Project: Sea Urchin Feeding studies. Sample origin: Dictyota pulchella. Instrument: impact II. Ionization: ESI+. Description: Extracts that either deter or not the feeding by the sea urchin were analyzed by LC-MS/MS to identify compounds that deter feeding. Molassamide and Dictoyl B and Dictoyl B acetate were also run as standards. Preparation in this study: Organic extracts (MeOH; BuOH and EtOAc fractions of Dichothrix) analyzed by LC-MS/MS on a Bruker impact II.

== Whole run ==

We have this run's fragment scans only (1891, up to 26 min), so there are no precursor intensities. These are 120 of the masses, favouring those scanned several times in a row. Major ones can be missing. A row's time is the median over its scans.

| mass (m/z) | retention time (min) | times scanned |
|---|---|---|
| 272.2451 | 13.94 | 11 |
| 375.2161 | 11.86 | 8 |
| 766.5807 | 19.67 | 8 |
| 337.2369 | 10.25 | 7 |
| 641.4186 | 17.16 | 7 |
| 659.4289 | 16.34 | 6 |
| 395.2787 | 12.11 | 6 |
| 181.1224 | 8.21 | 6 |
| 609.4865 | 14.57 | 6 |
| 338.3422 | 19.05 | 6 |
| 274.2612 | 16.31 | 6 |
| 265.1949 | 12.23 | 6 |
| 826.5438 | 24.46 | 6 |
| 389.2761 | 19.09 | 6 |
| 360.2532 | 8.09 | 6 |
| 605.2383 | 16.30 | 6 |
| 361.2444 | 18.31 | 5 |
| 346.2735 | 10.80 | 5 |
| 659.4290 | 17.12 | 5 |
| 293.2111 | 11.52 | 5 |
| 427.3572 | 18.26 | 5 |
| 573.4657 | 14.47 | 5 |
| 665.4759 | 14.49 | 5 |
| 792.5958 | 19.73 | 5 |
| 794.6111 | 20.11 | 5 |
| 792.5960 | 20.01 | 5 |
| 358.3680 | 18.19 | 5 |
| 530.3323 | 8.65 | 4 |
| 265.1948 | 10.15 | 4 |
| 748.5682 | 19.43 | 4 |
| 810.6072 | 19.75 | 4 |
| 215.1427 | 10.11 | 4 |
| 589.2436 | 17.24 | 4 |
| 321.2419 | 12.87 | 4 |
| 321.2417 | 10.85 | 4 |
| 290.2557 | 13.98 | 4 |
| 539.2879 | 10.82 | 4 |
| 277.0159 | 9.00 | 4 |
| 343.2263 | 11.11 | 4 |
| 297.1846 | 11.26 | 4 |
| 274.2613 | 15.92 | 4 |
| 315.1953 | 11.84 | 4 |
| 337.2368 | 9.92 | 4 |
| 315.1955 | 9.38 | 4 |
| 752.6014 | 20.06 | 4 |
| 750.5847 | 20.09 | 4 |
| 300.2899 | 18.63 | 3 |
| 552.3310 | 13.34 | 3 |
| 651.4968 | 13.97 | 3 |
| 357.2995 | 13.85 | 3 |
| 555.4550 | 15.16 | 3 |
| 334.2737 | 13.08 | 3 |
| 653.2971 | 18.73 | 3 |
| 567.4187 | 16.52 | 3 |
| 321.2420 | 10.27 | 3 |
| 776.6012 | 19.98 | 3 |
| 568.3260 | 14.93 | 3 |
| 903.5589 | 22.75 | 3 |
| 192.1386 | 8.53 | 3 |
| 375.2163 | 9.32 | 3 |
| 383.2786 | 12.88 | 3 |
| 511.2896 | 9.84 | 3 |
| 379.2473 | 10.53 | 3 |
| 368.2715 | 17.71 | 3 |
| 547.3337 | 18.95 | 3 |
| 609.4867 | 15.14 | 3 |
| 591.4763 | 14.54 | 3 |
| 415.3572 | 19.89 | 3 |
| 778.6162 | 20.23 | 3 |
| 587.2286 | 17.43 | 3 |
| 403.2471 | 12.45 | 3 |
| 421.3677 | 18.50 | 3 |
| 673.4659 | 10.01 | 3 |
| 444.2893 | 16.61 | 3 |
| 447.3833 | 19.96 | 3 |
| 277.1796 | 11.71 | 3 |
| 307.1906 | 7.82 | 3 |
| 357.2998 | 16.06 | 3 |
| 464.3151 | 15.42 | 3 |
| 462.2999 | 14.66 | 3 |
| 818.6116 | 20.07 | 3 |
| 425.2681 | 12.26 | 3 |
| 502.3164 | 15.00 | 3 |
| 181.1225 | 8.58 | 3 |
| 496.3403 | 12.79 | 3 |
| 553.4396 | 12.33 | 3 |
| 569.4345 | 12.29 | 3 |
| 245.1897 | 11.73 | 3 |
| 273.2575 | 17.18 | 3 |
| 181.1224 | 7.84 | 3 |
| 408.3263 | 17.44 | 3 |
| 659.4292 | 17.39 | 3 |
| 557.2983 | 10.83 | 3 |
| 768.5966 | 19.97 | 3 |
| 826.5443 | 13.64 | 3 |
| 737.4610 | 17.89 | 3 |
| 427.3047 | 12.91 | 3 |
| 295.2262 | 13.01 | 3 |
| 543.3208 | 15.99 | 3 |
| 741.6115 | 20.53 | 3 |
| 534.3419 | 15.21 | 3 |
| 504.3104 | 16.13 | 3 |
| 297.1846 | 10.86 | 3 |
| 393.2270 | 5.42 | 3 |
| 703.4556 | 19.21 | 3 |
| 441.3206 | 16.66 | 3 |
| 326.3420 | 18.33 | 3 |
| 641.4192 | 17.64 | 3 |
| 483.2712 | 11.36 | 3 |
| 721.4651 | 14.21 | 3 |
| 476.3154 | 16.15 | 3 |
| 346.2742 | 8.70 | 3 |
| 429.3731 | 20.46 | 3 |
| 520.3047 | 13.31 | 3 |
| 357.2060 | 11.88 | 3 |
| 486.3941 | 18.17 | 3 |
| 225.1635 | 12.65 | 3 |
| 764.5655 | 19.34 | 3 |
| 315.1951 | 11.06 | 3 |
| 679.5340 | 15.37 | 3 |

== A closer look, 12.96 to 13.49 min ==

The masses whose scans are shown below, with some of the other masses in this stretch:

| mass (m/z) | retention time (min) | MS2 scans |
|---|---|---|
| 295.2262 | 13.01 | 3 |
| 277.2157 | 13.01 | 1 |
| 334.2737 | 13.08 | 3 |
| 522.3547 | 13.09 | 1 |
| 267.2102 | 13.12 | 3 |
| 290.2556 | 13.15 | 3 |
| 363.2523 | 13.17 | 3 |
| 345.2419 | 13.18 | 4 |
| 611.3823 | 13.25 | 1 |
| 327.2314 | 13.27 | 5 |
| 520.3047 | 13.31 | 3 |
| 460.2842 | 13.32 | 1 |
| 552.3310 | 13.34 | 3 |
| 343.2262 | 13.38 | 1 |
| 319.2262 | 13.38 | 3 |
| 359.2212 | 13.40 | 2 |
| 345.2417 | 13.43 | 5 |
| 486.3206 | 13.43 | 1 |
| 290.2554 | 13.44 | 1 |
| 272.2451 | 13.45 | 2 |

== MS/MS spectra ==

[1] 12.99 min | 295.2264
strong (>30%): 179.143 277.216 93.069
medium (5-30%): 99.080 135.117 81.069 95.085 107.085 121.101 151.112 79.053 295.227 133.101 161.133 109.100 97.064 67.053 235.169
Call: C18H31O3+; most likely C18H30O3 as [M+H]+. No structure assigned.
Annotated peaks:
  67.053 C5H7+
  79.053 C6H7+
  81.069 C6H9+
  93.069 C7H9+
  95.085 C7H11+
  97.064 C6H9O+
  99.080 C6H11O+
  107.085 C8H11+
  109.100 C8H13+
  151.112 C10H15O+
  179.143 C12H19O+
  235.169 C15H23O2+ loss of C3H8O
  277.216 C18H29O2+ loss of H2O
  295.227 C18H31O3+ (precursor)

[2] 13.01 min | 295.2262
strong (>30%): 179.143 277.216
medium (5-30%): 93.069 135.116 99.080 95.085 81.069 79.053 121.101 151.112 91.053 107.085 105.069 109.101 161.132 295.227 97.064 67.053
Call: C18H31O3+; most likely C18H30O3 as [M+H]+. No structure assigned.
Annotated peaks:
  79.053 C6H7+
  81.069 C6H9+
  91.053 C7H7+
  93.069 C7H9+
  95.085 C7H11+
  97.064 C6H9O+
  99.080 C6H11O+
  105.069 C8H9+
  107.085 C8H11+
  109.101 C8H13+
  151.112 C10H15O+
  161.132 C12H17+
  179.143 C12H19O+
  277.216 C18H29O2+ loss of H2O
  295.227 C18H31O3+ (precursor)

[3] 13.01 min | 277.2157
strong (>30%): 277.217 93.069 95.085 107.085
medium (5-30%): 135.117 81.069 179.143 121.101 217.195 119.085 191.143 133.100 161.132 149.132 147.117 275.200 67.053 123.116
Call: Elutes with scan 1, and together they fit one molecule, C18H30O3, as [M+H]+ there and [M+H-H2O]+ here. So this ion is probably C18H29O2+.
Annotated peaks:
  81.069 C6H9+
  93.069 C7H9+
  95.085 C7H11+
  107.085 C8H11+
  119.085 C9H11+
  123.116 C9H15+
  149.132 C11H17+
  161.132 C12H17+
  179.143 C12H19O+ loss of C6H10O
  191.143 C13H19O+ loss of C5H10O
  217.195 C16H25+ loss of C2H4O2
  277.217 C18H29O2+ (precursor)

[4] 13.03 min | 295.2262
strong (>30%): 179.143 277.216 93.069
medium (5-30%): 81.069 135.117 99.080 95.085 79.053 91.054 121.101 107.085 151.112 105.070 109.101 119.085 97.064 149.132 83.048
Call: C18H31O3+; most likely C18H30O3 as [M+H]+. No structure assigned.
Annotated peaks:
  79.053 C6H7+
  81.069 C6H9+
  83.048 C5H7O+
  91.054 C7H7+
  93.069 C7H9+
  95.085 C7H11+
  97.064 C6H9O+
  99.080 C6H11O+
  105.070 C8H9+
  107.085 C8H11+
  109.101 C8H13+
  119.085 C9H11+
  149.132 C11H17+
  151.112 C10H15O+
  179.143 C12H19O+
  277.216 C18H29O2+ loss of H2O

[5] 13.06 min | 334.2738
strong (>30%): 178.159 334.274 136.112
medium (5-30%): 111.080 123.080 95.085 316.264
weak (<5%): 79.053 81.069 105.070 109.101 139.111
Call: Ion formula C21H36NO2+; adduct and structure open.
Annotated peaks:
  81.069 C6H9+
  95.085 C7H11+
  105.070 C8H9+
  111.080 C7H11O+
  123.080 C8H11O+
  136.112 C9H14N+
  178.159 C12H20N+
  316.264 C21H34NO+ loss of H2O
  334.274 C21H36NO2+ (precursor)

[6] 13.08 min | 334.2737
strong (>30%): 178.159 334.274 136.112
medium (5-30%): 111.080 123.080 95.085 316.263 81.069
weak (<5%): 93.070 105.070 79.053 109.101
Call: Ion formula C21H36NO2+; adduct and structure open.
Annotated peaks:
  81.069 C6H9+
  93.070 C7H9+
  95.085 C7H11+
  111.080 C7H11O+
  123.080 C8H11O+
  136.112 C9H14N+
  178.159 C12H20N+
  316.263 C21H34NO+ loss of H2O
  334.274 C21H36NO2+ (precursor)

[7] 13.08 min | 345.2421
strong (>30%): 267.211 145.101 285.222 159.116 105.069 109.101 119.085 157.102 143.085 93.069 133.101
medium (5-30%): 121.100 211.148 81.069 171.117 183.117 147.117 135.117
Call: Ion formula C22H33O3+; adduct and structure open.
Annotated peaks:
  81.069 C6H9+
  93.069 C7H9+
  105.069 C8H9+
  109.101 C8H13+
  119.085 C9H11+
  143.085 C11H11+
  267.211 C20H27+ loss of C2H6O3
  285.222 C20H29O+ loss of C2H4O2

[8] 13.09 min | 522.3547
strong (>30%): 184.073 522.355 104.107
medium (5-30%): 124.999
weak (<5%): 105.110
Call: Ion formula C26H53NO7P+; adduct and structure open. Class: Glycerophospholipids.
Annotated peaks:
  104.107 C5H14NO+
  124.999 C2H6O4P+
  184.073 C5H15NO4P+
  522.355 C26H53NO7P+ (precursor)

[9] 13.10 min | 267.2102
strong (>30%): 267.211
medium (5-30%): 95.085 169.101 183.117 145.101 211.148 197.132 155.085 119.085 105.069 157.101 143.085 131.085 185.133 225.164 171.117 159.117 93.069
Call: Ion formula C20H27+; adduct and structure open.
Annotated peaks:
  93.069 C7H9+
  95.085 C7H11+
  105.069 C8H9+
  119.085 C9H11+
  143.085 C11H11+
  155.085 C12H11+
  225.164 C17H21+ loss of C3H6
  267.211 C20H27+ (precursor)

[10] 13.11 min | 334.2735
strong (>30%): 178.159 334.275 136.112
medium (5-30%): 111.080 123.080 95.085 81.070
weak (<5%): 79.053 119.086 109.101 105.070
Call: Ion formula C21H36NO2+; adduct and structure open.
Annotated peaks:
  79.053 C6H7+
  81.070 C6H9+
  95.085 C7H11+
  111.080 C7H11O+
  119.086 C9H11+
  123.080 C8H11O+
  136.112 C9H14N+
  178.159 C12H20N+
  334.275 C21H36NO2+ (precursor)

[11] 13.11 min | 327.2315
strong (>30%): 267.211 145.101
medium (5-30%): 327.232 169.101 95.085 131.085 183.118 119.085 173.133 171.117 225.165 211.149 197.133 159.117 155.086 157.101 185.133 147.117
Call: Ion formula C22H31O2+; adduct and structure open.
Annotated peaks:
  95.085 C7H11+
  119.085 C9H11+
  155.086 C12H11+
  267.211 C20H27+ loss of C2H4O2
  327.232 C22H31O2+ (precursor)

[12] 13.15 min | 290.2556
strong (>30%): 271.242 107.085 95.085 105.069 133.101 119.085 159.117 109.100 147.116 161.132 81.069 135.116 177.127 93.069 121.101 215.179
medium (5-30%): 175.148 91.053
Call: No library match. Formula: undetermined. Fragments with one fitting formula: 109.100 C8H13+, 95.085 C7H11+.

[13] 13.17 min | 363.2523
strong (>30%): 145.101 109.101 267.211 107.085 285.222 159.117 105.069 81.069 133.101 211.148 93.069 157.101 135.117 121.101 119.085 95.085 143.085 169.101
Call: Ion formula C22H35O4+; adduct and structure open.
Annotated peaks:
  81.069 C6H9+
  93.069 C7H9+
  95.085 C7H11+
  105.069 C8H9+
  107.085 C8H11+
  109.101 C8H13+
  119.085 C9H11+
  143.085 C11H11+
  267.211 C20H27+
  285.222 C20H29O+ loss of C2H6O3

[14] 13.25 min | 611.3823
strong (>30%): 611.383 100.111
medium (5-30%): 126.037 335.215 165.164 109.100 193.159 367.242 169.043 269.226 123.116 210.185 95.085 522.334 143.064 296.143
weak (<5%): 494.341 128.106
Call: Likely CCCC(CCC(C)C1OC(=O)C(C)NC(=O)C(C(C)CC)N(C)C(=O)C2(C)CSC(=N2)C(C)NC(=O)C1(C)C)OC or a close isomer (C31H54N4O6S, [M+H]+). Class: Peptidomimetics.
Annotated peaks:
  95.085 C7H11+
  100.111 C6H14N+
  109.100 C8H13+
  123.116 C9H15+
  126.037 C6H8NS+
  128.106 C7H14NO+
  143.064 C6H11N2S+
  165.164 C12H21+
  169.043 C7H9N2OS+
  193.159 C13H21O+
  210.185 C13H24NO+
  269.226 C20H29+
  335.215 C19H31N2OS+
  522.334 C28H48N3O4S+ loss of C3H7NO2
  611.383 C31H55N4O6S+ (precursor)

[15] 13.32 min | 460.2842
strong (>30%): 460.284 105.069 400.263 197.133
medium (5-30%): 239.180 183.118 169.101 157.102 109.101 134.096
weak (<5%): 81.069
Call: Best ion formula, uncertain: C30H38NO3+.
Candidates, with the chance of each:
  Aplidic acid B, O=C(O)CCCC=CC=CC1C=CC2CCCC2C1C=CC=CC(=O)NCCc1ccccc1 as [M+H]+: 0.08
  18-Deoxycytochalasin H, C=C1C(C)C2C(Cc3ccccc3)N=C(O)C23C(OC(C)=O)C=CC(C)CC(C)CC=CC3C1O as [M+H-H2O]+: 0.08
  C=C1CC2C=CCC(C)C=C(C)C=CC(OC(C)=O)C23C(=O)NC(Cc2ccccc2)C3C1C as [M+H]+ (in silico): 0.04
  something else: 0.80
Annotated peaks:
  81.069 C6H9+
  105.069 C8H9+
  109.101 C8H13+
  134.096 C9H12N+
  400.263 C28H34NO+ loss of C2H4O2
  460.284 C30H38NO3+ (precursor)

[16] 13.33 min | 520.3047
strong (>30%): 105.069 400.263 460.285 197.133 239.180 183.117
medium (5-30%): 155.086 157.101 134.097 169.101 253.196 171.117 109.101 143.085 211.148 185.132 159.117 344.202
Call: C32H42NO5+; most likely C32H41NO5 as [M+H]+. No structure assigned.
Annotated peaks:
  105.069 C8H9+
  109.101 C8H13+
  134.097 C9H12N+
  143.085 C11H11+
  155.086 C12H11+
  239.180 C18H23+
  400.263 C28H34NO+
  460.285 C30H38NO3+ loss of C2H4O2

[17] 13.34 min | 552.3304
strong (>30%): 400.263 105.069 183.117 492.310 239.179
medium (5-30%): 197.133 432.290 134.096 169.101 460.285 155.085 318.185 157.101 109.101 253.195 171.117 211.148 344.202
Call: C33H46NO6+; most likely C33H45NO6 as [M+H]+. No structure assigned.
Annotated peaks:
  105.069 C8H9+
  109.101 C8H13+
  134.096 C9H12N+
  155.085 C12H11+
  239.179 C18H23+
  253.195 C19H25+
  318.185 C22H24NO+
  400.263 C28H34NO+
  432.290 C29H38NO2+
  460.285 C30H38NO3+ loss of C3H8O3
  492.310 C31H42NO4+ loss of C2H4O2

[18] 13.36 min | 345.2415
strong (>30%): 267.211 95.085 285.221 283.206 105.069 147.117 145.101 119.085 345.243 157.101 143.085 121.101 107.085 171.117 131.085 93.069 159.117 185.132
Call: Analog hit: [12-hydroxy-6-(hydroxymethyl)-10-methyl-2-(4-methylpent-3-enyl)dodeca-2,6,10-trienyl] acetate | CC(=O)OCC(=CCCC(=CCCC(C)=CCO)CO)CCC=C(C)C | [M+H-H2O]+ | delta -2.0157 | -H2. Ion formula C22H33O3+. Treat the relationship as a lead only.
Annotated peaks:
  93.069 C7H9+
  95.085 C7H11+
  105.069 C8H9+
  107.085 C8H11+
  119.085 C9H11+
  143.085 C11H11+
  267.211 C20H27+ loss of C2H6O3
  285.221 C20H29O+ loss of C2H4O2
  345.243 C22H33O3+ (precursor)

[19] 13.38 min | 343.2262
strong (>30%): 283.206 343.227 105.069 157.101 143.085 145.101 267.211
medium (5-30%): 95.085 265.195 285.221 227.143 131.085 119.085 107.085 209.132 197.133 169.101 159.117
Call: Ion formula C22H31O3+; adduct and structure open.
Annotated peaks:
  95.085 C7H11+
  105.069 C8H9+
  107.085 C8H11+
  119.085 C9H11+
  143.085 C11H11+
  209.132 C16H17+
  227.143 C16H19O+
  265.195 C20H25+ loss of C2H6O3
  267.211 C20H27+ loss of C2H4O3
  283.206 C20H27O+ loss of C2H4O2
  285.221 C20H29O+ loss of C2H2O2
  343.227 C22H31O3+ (precursor)

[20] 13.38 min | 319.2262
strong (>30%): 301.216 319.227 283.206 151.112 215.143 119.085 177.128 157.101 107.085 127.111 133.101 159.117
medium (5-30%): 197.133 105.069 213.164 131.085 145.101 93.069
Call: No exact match. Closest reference: pregnenolone, CC(=O)C1CCC2C3CC=C4CC(O)CCC4(C)C3CCC12C ([M+H]+ 317.2475), shifted by +1.9793 (+O -CH2). Ion C20H31O3+, neutral C20H30O3. The formula is firmer than the structure.
Annotated peaks:
  93.069 C7H9+
  105.069 C8H9+
  107.085 C8H11+
  119.085 C9H11+
  151.112 C10H15O+
  177.128 C12H17O+
  215.143 C15H19O+
  283.206 C20H27O+ loss of 2 H2O
  301.216 C20H29O2+ loss of H2O
  319.227 C20H31O3+ (precursor)

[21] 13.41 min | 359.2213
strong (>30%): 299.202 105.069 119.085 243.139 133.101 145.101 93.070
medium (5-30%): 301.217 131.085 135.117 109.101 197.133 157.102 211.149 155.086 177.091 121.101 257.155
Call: Ion formula C22H31O4+; adduct and structure open.
Annotated peaks:
  93.070 C7H9+
  105.069 C8H9+
  109.101 C8H13+
  119.085 C9H11+
  155.086 C12H11+
  177.091 C11H13O2+

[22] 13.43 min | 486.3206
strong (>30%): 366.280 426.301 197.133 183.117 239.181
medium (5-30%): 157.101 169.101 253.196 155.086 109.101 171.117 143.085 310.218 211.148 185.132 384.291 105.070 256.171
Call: Best ion formula, uncertain: C29H44NO5+.
Candidates for C29H43NO5 [M+H]+, with the chance of each:
  CC(=O)OC1CCC2(C)C(=CCC3C2CCC2(C)C3CC3OC4(OCC(C)CC4=NO)C(C)C32)C1: 0.09
  CC(=O)OC12CCC3C4CC=C5CC(O)CCC5(C)C4C(=O)C3C1(C)N1CC(C)CC(O)C1C2C: 0.05
  something else: 0.86
Annotated peaks:
  105.070 C8H9+
  109.101 C8H13+
  143.085 C11H11+
  155.086 C12H11+
  426.301 C27H40NO3+ loss of C2H4O2

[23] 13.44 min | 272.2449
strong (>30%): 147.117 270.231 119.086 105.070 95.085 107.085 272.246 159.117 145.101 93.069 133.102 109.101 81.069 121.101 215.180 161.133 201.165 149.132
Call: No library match. Formula: undetermined.

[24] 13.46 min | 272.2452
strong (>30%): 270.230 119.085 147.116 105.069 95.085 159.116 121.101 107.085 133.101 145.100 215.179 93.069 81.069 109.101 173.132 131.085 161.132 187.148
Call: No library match. Formula: undetermined.

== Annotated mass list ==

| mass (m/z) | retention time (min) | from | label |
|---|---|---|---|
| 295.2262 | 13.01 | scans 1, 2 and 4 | probably C18H30O3 [M+H]+ |
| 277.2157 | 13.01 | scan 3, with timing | probably [M+H-H2O]+ of the molecule that gives 295.2262 (C18H30O3) |
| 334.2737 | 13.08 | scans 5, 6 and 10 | C21H36NO2+ |
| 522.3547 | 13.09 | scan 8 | C26H53NO7P+ |
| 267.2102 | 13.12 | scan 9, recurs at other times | C20H27+ (perhaps background, or a peak's tail) |
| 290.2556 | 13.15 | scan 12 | unknown |
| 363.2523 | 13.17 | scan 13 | C22H35O4+ |
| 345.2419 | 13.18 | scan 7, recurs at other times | C22H33O3+ (perhaps background, or a peak's tail) |
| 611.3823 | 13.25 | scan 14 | likely CCCC(CCC(C)C1OC(=O)C(C)NC(=O)C(C(C)CC)N(C)C(=O)C2(C)CSC(=N2)C(C)NC(=O)C1(C)C)OC or an isomer, C31H54N4O6S [M+H]+ |
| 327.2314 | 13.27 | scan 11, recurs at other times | C22H31O2+ (perhaps background, or a peak's tail) |
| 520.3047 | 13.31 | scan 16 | probably C32H41NO5 [M+H]+ |
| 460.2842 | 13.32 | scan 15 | tentatively C30H38NO3+ |
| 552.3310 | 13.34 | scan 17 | probably C33H45NO6 [M+H]+ |
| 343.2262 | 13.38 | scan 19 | C22H31O3+ |
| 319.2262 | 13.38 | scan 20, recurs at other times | probably C20H30O3 [M+H]+ (perhaps background, or a peak's tail) |
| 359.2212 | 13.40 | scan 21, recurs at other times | C22H31O4+ (perhaps background, or a peak's tail) |
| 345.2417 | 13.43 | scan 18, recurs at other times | C22H33O3+ (perhaps background, or a peak's tail) |
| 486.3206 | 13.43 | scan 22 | tentatively C29H44NO5+ |
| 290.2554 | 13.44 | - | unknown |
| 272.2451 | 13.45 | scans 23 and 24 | unknown |

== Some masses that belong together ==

- At 13.01 min, 2 masses probably come from one molecule, C18H30O3: 295.2262 [M+H]+ and 277.2157 [M+H-H2O]+.